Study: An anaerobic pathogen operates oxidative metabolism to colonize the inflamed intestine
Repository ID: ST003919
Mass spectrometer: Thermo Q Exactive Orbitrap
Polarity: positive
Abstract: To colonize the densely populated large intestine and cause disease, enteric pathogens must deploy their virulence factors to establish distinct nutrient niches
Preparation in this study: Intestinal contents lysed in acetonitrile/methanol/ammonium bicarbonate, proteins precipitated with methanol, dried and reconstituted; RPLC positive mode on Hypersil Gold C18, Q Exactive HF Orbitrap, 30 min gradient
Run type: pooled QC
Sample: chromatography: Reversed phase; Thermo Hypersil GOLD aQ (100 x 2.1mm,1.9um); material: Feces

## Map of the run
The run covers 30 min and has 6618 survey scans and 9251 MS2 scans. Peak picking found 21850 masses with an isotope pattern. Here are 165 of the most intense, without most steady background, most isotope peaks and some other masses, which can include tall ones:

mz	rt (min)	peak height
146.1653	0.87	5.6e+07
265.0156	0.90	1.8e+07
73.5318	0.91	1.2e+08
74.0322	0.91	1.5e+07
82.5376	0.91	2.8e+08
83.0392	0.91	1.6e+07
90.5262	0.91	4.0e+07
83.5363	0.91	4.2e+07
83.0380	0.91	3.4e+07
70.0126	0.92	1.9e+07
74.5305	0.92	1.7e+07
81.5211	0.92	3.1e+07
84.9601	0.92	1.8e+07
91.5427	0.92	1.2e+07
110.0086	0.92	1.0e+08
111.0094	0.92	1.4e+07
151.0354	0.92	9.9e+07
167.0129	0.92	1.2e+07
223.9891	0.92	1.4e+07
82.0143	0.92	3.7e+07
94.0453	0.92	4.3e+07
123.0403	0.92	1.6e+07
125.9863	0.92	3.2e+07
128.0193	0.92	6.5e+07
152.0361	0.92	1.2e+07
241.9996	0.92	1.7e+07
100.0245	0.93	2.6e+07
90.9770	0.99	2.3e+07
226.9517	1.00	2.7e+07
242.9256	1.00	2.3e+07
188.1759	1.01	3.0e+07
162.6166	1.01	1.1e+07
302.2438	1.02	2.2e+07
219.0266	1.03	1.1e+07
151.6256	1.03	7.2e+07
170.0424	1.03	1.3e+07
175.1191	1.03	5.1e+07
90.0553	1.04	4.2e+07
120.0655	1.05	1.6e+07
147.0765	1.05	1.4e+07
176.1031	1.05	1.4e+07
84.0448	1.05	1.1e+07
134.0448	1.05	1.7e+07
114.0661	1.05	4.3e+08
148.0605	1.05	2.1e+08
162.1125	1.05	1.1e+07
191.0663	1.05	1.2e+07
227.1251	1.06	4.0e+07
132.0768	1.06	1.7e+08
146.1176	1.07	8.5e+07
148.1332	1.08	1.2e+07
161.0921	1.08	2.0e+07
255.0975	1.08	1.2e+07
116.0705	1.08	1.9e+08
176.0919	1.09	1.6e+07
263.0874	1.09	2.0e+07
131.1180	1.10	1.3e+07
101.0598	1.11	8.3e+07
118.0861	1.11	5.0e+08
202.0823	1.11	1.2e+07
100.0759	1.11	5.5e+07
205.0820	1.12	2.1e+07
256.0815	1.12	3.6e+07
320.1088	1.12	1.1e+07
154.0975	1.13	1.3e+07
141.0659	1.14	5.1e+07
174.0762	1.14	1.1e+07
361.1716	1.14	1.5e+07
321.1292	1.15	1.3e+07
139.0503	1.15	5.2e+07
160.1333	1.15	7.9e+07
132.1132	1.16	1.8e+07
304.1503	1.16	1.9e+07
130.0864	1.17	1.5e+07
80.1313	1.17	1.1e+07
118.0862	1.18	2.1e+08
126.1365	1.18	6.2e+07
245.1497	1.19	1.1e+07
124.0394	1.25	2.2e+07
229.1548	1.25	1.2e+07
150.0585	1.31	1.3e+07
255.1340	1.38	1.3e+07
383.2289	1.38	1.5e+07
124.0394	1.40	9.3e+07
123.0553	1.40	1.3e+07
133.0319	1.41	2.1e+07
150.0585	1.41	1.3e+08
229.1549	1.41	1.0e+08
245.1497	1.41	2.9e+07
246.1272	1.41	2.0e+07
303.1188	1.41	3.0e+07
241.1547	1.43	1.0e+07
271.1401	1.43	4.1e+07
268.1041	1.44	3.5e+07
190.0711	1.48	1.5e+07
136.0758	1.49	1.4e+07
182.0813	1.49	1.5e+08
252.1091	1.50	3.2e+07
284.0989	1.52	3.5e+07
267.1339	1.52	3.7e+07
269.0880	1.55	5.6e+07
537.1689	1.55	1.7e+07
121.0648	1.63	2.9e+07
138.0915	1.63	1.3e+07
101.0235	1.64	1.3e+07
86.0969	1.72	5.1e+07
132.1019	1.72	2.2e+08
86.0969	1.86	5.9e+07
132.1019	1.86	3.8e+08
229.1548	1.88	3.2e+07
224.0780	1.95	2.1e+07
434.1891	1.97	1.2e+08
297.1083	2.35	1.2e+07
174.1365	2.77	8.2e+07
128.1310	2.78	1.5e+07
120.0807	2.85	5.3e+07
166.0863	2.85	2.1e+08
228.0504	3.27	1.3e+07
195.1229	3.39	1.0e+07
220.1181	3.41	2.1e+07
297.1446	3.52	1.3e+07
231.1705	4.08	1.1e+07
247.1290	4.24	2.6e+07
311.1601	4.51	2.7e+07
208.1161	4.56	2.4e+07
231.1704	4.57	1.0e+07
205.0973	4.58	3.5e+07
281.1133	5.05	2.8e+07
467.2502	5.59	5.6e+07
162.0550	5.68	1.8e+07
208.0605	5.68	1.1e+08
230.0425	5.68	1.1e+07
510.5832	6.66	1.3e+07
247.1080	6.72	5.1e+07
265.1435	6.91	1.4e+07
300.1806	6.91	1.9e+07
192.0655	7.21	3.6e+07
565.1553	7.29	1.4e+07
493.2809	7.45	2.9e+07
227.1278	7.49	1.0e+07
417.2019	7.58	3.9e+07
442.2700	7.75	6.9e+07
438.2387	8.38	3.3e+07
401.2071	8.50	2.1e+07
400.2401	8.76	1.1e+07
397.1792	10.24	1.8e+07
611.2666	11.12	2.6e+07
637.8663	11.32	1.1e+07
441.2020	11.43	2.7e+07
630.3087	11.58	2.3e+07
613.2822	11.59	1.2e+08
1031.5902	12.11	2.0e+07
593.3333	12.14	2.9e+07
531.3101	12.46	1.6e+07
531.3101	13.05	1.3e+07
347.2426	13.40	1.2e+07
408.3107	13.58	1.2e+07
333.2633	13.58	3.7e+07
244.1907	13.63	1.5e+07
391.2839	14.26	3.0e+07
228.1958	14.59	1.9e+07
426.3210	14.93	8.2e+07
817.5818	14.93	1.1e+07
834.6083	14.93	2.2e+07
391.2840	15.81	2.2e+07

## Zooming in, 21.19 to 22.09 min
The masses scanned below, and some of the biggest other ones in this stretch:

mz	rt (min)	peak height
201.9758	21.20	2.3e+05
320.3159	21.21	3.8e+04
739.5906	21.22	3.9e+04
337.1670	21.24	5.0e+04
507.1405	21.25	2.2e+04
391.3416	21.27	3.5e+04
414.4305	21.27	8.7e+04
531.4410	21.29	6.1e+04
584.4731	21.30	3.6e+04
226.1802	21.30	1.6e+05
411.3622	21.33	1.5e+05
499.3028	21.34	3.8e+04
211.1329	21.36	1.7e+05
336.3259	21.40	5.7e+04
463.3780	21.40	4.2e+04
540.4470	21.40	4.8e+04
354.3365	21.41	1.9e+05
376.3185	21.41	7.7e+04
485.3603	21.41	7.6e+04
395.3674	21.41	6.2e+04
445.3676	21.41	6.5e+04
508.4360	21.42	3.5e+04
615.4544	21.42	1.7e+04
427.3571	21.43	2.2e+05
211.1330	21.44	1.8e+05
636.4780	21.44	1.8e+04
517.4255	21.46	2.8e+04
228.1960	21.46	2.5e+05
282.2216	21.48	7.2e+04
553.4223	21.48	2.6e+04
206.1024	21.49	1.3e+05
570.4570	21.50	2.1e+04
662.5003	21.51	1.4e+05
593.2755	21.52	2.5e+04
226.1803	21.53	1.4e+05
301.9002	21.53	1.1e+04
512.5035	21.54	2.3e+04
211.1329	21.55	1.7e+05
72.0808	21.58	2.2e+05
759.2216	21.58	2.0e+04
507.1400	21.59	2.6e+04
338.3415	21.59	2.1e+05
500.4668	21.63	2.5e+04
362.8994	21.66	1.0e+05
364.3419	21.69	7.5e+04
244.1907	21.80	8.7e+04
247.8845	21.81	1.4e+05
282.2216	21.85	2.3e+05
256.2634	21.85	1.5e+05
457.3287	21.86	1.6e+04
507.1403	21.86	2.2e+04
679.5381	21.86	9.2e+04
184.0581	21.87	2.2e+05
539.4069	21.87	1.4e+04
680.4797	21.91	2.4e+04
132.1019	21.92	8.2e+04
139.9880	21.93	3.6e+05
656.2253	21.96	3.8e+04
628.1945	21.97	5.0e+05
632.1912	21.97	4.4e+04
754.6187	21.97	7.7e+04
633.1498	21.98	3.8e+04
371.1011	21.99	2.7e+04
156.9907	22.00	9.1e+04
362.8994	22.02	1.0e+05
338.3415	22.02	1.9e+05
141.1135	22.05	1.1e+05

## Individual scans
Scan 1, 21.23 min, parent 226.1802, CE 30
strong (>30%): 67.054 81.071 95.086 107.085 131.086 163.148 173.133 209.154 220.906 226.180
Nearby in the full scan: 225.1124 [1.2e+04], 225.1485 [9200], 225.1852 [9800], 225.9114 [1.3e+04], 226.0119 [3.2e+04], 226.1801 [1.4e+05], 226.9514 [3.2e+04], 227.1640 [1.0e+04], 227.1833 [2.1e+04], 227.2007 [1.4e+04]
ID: Peaks explained: 173.133 C13H17+, 107.085 C8H11+, 95.086 C7H11+, 81.071 C6H9+. Composition C13H24NO2+; not identified further.

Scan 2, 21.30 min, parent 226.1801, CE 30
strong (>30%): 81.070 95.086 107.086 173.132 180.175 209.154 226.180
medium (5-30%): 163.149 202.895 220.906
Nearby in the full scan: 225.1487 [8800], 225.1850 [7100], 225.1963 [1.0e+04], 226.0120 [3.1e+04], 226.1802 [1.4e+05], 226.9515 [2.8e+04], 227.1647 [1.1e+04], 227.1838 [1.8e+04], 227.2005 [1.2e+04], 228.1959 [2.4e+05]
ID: Assigned product ions: 209.154 C13H21O2+, 180.175 C12H22N+, 173.132 C13H17+, 107.086 C8H11+, 95.086 C7H11+, 81.070 C6H9+. Composition C13H24NO2+; not identified further.

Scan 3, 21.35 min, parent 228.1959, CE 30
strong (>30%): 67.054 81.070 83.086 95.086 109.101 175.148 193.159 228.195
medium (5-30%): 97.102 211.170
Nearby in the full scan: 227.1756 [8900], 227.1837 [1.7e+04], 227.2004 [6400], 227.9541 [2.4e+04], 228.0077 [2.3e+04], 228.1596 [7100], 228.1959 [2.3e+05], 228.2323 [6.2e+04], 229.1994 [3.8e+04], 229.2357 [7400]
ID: Peaks explained: 175.148 C13H19+, 109.101 C8H13+, 95.086 C7H11+. Composition C13H26NO2+; not identified further.

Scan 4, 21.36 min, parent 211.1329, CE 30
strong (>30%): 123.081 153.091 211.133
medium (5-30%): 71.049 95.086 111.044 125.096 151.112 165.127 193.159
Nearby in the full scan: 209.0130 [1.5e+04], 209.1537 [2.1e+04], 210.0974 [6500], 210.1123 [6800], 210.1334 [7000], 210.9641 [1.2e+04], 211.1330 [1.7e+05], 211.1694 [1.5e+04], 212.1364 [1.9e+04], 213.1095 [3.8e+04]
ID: Peaks explained: 153.091 C9H13O2+, 123.081 C8H11O+. Composition C12H19O3+; not identified further.

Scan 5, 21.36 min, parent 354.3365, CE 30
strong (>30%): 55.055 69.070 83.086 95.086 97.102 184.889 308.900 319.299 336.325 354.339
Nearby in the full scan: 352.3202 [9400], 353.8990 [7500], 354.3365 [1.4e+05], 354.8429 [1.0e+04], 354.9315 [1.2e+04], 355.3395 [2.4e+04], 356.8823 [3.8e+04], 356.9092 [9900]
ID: Fragments: 319.299 C22H39O+, 97.102 C7H13+, 69.070 C5H9+. Tentative composition C22H44NO2+.

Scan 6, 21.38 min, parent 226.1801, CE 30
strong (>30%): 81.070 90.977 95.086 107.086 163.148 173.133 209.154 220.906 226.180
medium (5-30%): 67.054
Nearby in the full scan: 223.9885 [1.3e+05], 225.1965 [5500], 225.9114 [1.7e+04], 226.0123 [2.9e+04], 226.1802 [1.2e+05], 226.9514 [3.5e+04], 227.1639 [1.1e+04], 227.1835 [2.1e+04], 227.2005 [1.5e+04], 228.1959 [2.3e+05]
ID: Peaks explained: 173.133 C13H17+, 95.086 C7H11+, 81.070 C6H9+. Composition C13H24NO2+; not identified further.

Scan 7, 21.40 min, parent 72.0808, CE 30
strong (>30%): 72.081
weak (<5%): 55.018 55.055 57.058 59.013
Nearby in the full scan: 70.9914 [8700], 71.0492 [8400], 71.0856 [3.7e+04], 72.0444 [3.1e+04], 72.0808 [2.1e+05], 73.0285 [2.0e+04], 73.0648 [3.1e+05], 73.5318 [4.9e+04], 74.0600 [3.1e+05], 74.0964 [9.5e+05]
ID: Composition C4H10N+; not identified further.

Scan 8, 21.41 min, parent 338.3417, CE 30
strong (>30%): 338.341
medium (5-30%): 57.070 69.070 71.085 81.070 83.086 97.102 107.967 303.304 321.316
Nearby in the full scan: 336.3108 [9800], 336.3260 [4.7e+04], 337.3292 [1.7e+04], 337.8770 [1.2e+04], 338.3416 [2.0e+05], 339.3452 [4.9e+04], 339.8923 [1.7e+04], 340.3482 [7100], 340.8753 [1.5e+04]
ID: Assigned product ions: 321.316 C22H41O+, 97.102 C7H13+, 83.086 C6H11+, 71.085 C5H11+, 69.070 C5H9+, 57.070 C4H9+. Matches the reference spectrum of FA 22:1 amide: C22H43NO, ion [M+H]+. Belongs to fatty acid amide.

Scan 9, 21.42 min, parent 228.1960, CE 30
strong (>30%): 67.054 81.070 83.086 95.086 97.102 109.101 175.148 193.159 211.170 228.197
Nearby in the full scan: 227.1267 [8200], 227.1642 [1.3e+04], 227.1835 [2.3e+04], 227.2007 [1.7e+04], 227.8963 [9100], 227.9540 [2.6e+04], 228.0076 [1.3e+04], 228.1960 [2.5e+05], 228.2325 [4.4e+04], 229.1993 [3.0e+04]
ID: Assigned ions: 193.159 C13H21O+, 175.148 C13H19+, 109.101 C8H13+, 95.086 C7H11+. Composition C13H26NO2+; not identified further. Class: Fatty Acyls.

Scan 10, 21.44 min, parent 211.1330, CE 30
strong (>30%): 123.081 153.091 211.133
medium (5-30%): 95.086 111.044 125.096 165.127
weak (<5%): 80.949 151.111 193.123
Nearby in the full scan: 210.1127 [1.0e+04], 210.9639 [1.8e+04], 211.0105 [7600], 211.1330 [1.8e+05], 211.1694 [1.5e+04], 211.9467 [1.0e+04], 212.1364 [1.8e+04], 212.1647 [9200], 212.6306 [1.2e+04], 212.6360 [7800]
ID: Assigned product ions: 165.127 C11H17O+, 153.091 C9H13O2+, 123.081 C8H11O+, 95.086 C7H11+. Composition C12H19O3+; not identified further.

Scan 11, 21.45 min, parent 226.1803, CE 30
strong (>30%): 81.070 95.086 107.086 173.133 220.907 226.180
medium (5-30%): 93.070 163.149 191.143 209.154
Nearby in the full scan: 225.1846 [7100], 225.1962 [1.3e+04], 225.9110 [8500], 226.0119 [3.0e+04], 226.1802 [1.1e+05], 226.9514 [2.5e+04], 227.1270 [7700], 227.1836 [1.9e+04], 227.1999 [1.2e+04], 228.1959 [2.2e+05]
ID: Composition C13H24NO2+; not identified further.

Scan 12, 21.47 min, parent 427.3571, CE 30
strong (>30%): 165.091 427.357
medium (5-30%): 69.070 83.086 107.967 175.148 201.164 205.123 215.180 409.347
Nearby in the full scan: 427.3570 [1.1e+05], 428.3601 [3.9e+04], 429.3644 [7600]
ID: Fragment formulas: 409.347 C29H45O+, 175.148 C13H19+, 165.091 C10H13O2+, 69.070 C5H9+. Tentative composition C29H47O2+.

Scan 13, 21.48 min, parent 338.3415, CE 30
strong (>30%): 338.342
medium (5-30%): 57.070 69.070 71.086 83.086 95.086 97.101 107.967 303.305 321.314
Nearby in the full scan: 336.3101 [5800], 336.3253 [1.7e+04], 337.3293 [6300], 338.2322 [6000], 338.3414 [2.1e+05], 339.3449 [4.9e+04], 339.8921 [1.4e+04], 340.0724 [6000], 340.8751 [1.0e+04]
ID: Assigned product ions: 303.305 C22H39+, 97.101 C7H13+, 95.086 C7H11+, 83.086 C6H11+, 69.070 C5H9+, 57.070 C4H9+. FA 22:1 amide, C22H43NO, [M+H]+ (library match). Double-bond position and branching are not determined. Belongs to fatty acid amide.

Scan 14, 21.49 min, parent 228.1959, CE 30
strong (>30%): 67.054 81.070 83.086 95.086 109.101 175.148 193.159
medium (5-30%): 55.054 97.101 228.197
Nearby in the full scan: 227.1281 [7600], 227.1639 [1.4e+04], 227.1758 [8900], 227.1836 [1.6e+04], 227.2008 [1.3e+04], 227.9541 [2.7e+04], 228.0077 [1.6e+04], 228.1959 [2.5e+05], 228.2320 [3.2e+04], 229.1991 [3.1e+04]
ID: Fragment formulas: 193.159 C13H21O+, 175.148 C13H19+, 95.086 C7H11+. Composition C13H26NO2+; not identified further. Class: Fatty Acyls.

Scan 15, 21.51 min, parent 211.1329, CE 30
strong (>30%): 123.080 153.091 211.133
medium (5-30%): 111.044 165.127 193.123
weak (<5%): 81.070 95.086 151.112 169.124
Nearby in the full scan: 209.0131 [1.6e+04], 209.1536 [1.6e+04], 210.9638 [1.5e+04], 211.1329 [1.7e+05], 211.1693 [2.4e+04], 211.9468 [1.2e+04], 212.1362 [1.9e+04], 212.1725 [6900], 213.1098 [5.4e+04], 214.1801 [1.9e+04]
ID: Assigned ions: 153.091 C9H13O2+, 123.080 C8H11O+. Composition C12H19O3+; not identified further.

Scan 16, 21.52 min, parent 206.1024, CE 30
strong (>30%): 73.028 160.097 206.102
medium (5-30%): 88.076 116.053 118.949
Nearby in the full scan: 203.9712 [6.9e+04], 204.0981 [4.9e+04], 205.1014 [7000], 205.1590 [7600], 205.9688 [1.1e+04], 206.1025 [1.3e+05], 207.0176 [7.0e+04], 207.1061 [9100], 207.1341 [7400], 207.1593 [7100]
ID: Fragment formulas: 160.097 C7H14NO3+, 88.076 C4H10NO+, 73.028 C3H5O2+. C8H16NO5+; most likely C8H15NO5 as [M+H]+. No structure assigned. Class: Carboxylic acids and derivatives.
Ranked candidates for C8H15NO5 [M+H]+: O=COCCN(CCO)CCOC=O (in silico), p=12%; something else, p=88%

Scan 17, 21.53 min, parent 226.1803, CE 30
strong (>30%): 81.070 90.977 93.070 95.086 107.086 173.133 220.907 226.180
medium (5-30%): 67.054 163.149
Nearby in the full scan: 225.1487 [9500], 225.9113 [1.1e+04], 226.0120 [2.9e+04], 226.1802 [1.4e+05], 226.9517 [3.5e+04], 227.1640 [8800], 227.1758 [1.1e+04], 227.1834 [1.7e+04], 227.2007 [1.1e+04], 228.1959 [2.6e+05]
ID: Fragments: 173.133 C13H17+, 95.086 C7H11+, 81.070 C6H9+. Composition C13H24NO2+; not identified further.

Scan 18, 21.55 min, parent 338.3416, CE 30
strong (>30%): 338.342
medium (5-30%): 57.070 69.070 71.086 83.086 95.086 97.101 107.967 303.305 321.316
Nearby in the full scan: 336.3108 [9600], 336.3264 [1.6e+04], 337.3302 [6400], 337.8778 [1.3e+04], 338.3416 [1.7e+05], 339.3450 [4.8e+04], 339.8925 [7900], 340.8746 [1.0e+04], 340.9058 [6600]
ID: Neutral losses: H3N (ammonia) to 321.316. C22H43NO, [M+H]+: FA 22:1 amide or an isomer (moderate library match). Belongs to fatty acid amide.

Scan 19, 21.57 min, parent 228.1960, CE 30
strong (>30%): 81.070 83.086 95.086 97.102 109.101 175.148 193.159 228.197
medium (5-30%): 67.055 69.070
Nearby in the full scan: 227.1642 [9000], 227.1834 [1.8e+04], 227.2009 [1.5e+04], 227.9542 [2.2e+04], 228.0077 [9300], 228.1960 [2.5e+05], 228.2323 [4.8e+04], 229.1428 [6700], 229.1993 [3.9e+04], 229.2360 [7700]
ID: Peaks explained: 193.159 C13H21O+, 175.148 C13H19+, 109.101 C8H13+, 95.086 C7H11+, 83.086 C6H11+, 81.070 C6H9+. Composition C13H26NO2+; not identified further. Class: Fatty Acyls.

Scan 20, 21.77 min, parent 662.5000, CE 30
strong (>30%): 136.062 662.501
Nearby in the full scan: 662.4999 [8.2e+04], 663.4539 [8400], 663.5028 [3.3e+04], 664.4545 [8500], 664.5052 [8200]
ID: Tentative composition C40H64N5O3+.
Ranked candidates for C40H63N5O3 [M+H]+: adenosylhopane, CC(CCC1OC(n2cnc3c(N)ncnc32)C(O)C1O)C1CCC2(C)C1CCC1(C)C2CCC2C3(C)CCCC(C)(C)C3CCC21C, p=37%; CC(CCC1OC(n2cnc3c(N)ncnc32)C(O)C1O)C1CC2CCC3(C)C(CCC4C5(C)CCCC(C)(C)C5CCC43C)C2(C)C1, p=4%; something else, p=59%

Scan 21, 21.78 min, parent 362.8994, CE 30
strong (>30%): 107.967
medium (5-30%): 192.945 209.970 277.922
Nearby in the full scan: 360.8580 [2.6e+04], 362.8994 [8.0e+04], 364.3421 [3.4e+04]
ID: Reads as salt cluster ion (N4O12Na5+).

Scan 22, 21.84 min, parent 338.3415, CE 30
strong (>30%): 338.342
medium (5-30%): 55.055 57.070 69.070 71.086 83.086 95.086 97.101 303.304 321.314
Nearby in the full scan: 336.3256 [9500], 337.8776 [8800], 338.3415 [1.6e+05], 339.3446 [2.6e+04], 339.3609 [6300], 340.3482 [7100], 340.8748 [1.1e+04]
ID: Peaks explained: 83.086 C6H11+, 69.070 C5H9+, 57.070 C4H9+. A weak lead: FA 22:1 amide, C22H43NO, [M+H]+.

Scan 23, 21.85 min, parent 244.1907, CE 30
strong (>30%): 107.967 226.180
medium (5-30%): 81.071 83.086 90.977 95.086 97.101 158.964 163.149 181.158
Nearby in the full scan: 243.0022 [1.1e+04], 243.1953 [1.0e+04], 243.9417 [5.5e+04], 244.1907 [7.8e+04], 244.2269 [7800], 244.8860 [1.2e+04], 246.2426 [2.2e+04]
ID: Peaks explained: 226.180 C13H24NO2+, 95.086 C7H11+, 83.086 C6H11+, 81.071 C6H9+. C13H26NO3+; most likely C13H25NO3 as [M+H]+. No structure assigned. Some main peaks are unassigned, so the spectrum may be mixed.

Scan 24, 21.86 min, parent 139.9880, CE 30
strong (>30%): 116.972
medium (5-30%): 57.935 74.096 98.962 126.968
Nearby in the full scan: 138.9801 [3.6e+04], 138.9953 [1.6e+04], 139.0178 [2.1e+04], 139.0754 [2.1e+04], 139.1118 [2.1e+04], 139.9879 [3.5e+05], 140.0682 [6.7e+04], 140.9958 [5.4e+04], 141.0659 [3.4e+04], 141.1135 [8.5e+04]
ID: Likely inorganic or metal-containing ion.

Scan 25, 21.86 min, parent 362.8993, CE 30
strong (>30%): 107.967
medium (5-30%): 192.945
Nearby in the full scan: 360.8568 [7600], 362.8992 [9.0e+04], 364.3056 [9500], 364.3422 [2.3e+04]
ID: Likely inorganic or metal-containing ion.

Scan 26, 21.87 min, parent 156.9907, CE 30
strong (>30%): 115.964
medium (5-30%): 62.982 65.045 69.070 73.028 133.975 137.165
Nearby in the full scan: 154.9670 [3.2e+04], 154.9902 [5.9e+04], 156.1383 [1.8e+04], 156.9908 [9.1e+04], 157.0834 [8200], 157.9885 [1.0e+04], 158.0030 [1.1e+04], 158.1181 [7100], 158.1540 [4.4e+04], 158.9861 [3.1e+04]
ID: Likely inorganic or metal-containing ion.

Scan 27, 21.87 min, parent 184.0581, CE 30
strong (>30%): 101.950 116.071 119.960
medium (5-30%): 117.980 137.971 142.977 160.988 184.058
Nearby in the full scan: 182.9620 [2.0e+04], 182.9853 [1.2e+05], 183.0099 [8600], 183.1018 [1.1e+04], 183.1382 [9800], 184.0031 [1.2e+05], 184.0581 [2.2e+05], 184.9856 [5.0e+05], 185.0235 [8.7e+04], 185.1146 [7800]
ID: Likely inorganic or metal-containing ion.

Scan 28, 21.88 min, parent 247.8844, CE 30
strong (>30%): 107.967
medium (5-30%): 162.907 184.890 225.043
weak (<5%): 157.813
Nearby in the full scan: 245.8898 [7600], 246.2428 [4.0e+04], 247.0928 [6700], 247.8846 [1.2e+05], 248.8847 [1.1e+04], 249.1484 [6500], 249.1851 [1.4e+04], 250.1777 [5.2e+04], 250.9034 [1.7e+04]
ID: Likely inorganic or metal-containing ion.

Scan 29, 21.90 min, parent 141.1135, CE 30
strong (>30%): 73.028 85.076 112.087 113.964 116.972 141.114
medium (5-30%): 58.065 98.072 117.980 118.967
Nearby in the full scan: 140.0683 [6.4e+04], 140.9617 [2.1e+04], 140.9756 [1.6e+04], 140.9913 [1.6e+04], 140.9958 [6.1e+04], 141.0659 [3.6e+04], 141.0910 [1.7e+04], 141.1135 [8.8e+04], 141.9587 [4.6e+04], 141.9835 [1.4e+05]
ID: Assigned ions: 112.087 C5H10N3+, 98.072 C4H8N3+, 85.076 C4H9N2+, 58.065 C3H8N+. [M+H]+ of C6H12N4: Methenamine, C1N2CN3CN1CN(C2)C3. The spectrum may be mixed.

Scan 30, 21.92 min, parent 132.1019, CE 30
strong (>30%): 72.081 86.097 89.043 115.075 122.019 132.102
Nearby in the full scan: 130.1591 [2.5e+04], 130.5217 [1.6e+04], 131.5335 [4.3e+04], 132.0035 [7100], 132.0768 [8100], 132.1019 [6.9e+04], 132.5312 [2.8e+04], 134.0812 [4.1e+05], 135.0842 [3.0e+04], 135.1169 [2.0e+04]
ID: Assigned product ions: 115.075 C6H11O2+, 72.081 C4H10N+. C6H14NO2+; most likely C6H13NO2 as [M+H]+. No structure assigned. The spectrum may be mixed.
Ranked candidates for C6H13NO2 [M+H]+: 4-amino-3-hydroxyhexan-2-one, CCC(N)C(O)C(C)=O, p=28%; N-(1-methoxybutyl)formamide, CCCC(NC=O)OC, p=12%; [(1R)-1-(methylamino)propyl] acetate, CCC(NC)OC(C)=O, p=10%; (2-amino-2-methylpropyl) acetate, CC(=O)OCC(C)(C)N, p=4%; something else, p=46%

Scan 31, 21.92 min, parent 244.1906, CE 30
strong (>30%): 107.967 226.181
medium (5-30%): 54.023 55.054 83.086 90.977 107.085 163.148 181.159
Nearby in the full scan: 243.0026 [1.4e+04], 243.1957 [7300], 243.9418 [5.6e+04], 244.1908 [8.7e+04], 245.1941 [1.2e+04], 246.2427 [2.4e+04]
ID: Fragments: 226.181 C13H24NO2+, 181.159 C12H21O+, 163.148 C12H19+, 83.086 C6H11+. C13H26NO3+; most likely C13H25NO3 as [M+H]+. No structure assigned. Some main peaks are unassigned, so the spectrum may be mixed.

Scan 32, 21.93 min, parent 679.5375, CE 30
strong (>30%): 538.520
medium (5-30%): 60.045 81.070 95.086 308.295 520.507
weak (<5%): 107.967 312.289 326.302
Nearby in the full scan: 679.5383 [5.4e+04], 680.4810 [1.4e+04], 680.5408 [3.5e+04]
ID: Assigned ions: 538.520 C34H68NO3+, 308.295 C20H38NO+, 95.086 C7H11+. A weak lead: PE-Cer 34:0;O3, C36H75N2O7P, [M+H]+.

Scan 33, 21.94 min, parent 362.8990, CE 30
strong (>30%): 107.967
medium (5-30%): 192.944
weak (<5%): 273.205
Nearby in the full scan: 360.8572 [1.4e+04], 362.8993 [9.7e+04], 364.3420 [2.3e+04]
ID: Likely inorganic or metal-containing ion.

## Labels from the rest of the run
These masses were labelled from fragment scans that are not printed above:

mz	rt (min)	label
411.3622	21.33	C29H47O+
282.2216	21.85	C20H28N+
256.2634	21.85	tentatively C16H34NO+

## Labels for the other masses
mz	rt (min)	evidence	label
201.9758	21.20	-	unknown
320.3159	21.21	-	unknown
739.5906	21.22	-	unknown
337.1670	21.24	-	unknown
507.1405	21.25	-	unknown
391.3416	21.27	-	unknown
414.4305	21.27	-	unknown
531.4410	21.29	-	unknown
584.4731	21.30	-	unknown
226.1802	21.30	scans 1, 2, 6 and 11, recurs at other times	C13H24NO2+ (perhaps background, or a peak's tail)
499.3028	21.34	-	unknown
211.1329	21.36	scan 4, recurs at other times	C12H19O3+ (perhaps background, or a peak's tail)
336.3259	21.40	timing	probably [M+H-H2O]+ of the molecule that gives 354.3365 (tentatively C22H43NO2)
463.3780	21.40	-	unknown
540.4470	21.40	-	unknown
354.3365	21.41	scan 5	tentatively C22H44NO2+, which with 376.3185 and 336.3259 fits [M+H]+ of C22H43NO2
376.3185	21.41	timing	probably [M+Na]+ of the molecule that gives 354.3365 (tentatively C22H43NO2)
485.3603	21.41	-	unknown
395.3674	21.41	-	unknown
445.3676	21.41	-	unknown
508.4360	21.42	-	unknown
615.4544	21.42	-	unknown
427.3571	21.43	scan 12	tentatively C29H47O2+
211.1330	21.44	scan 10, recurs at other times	C12H19O3+ (perhaps background, or a peak's tail)
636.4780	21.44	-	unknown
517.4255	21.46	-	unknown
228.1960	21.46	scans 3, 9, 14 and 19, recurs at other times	C13H26NO2+ (perhaps background, or a peak's tail)
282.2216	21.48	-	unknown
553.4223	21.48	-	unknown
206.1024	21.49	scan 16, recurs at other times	probably C8H15NO5 [M+H]+ (perhaps background, or a peak's tail)
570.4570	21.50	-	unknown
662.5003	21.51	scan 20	tentatively C40H64N5O3+
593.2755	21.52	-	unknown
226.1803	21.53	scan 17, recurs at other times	C13H24NO2+ (perhaps background, or a peak's tail)
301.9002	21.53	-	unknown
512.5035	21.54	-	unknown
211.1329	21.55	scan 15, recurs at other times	C12H19O3+ (perhaps background, or a peak's tail)
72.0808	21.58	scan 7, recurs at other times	probably C4H10N+ (perhaps background, or a peak's tail)
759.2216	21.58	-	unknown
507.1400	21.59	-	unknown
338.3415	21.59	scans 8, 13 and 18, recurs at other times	putatively FA 22:1 amide, C22H43NO [M+H]+, usually a lab contaminant (perhaps background, or a peak's tail)
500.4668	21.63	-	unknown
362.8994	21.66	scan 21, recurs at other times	probably a salt cluster ion (perhaps background, or a peak's tail)
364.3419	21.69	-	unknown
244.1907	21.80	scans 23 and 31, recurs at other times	probably C13H25NO3 [M+H]+ (the spectrum may be mixed) (perhaps background, or a peak's tail)
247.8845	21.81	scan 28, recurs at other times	probably an inorganic or metal-containing ion (perhaps background, or a peak's tail)
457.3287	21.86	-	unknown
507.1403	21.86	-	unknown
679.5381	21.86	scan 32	tentatively PE-Cer 34:0;O3, C36H75N2O7P [M+H]+
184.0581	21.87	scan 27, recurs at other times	probably an inorganic or metal-containing ion (perhaps background, or a peak's tail)
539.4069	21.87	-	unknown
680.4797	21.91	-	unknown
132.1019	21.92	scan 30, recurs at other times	probably C6H13NO2 [M+H]+ (the spectrum may be mixed) (perhaps background, or a peak's tail)
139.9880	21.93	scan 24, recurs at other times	probably an inorganic or metal-containing ion (perhaps background, or a peak's tail)
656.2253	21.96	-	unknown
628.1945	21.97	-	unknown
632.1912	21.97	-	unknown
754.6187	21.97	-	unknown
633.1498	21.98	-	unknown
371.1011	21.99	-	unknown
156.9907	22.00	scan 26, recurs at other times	probably an inorganic or metal-containing ion (perhaps background, or a peak's tail)
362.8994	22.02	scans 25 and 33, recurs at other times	probably an inorganic or metal-containing ion (perhaps background, or a peak's tail)
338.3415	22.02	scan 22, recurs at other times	tentatively FA 22:1 amide, C22H43NO [M+H]+, usually a lab contaminant (perhaps background, or a peak's tail)
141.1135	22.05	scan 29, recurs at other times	likely Methenamine, C6H12N4 [M+H]+ (the spectrum may be mixed), usually a lab contaminant (perhaps background, or a peak's tail)

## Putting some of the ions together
- At 21.41 min, 3 masses probably come from one molecule, C22H43NO2: 354.3365 [M+H]+, 376.3185 [M+Na]+ and 336.3259 [M+H-H2O]+.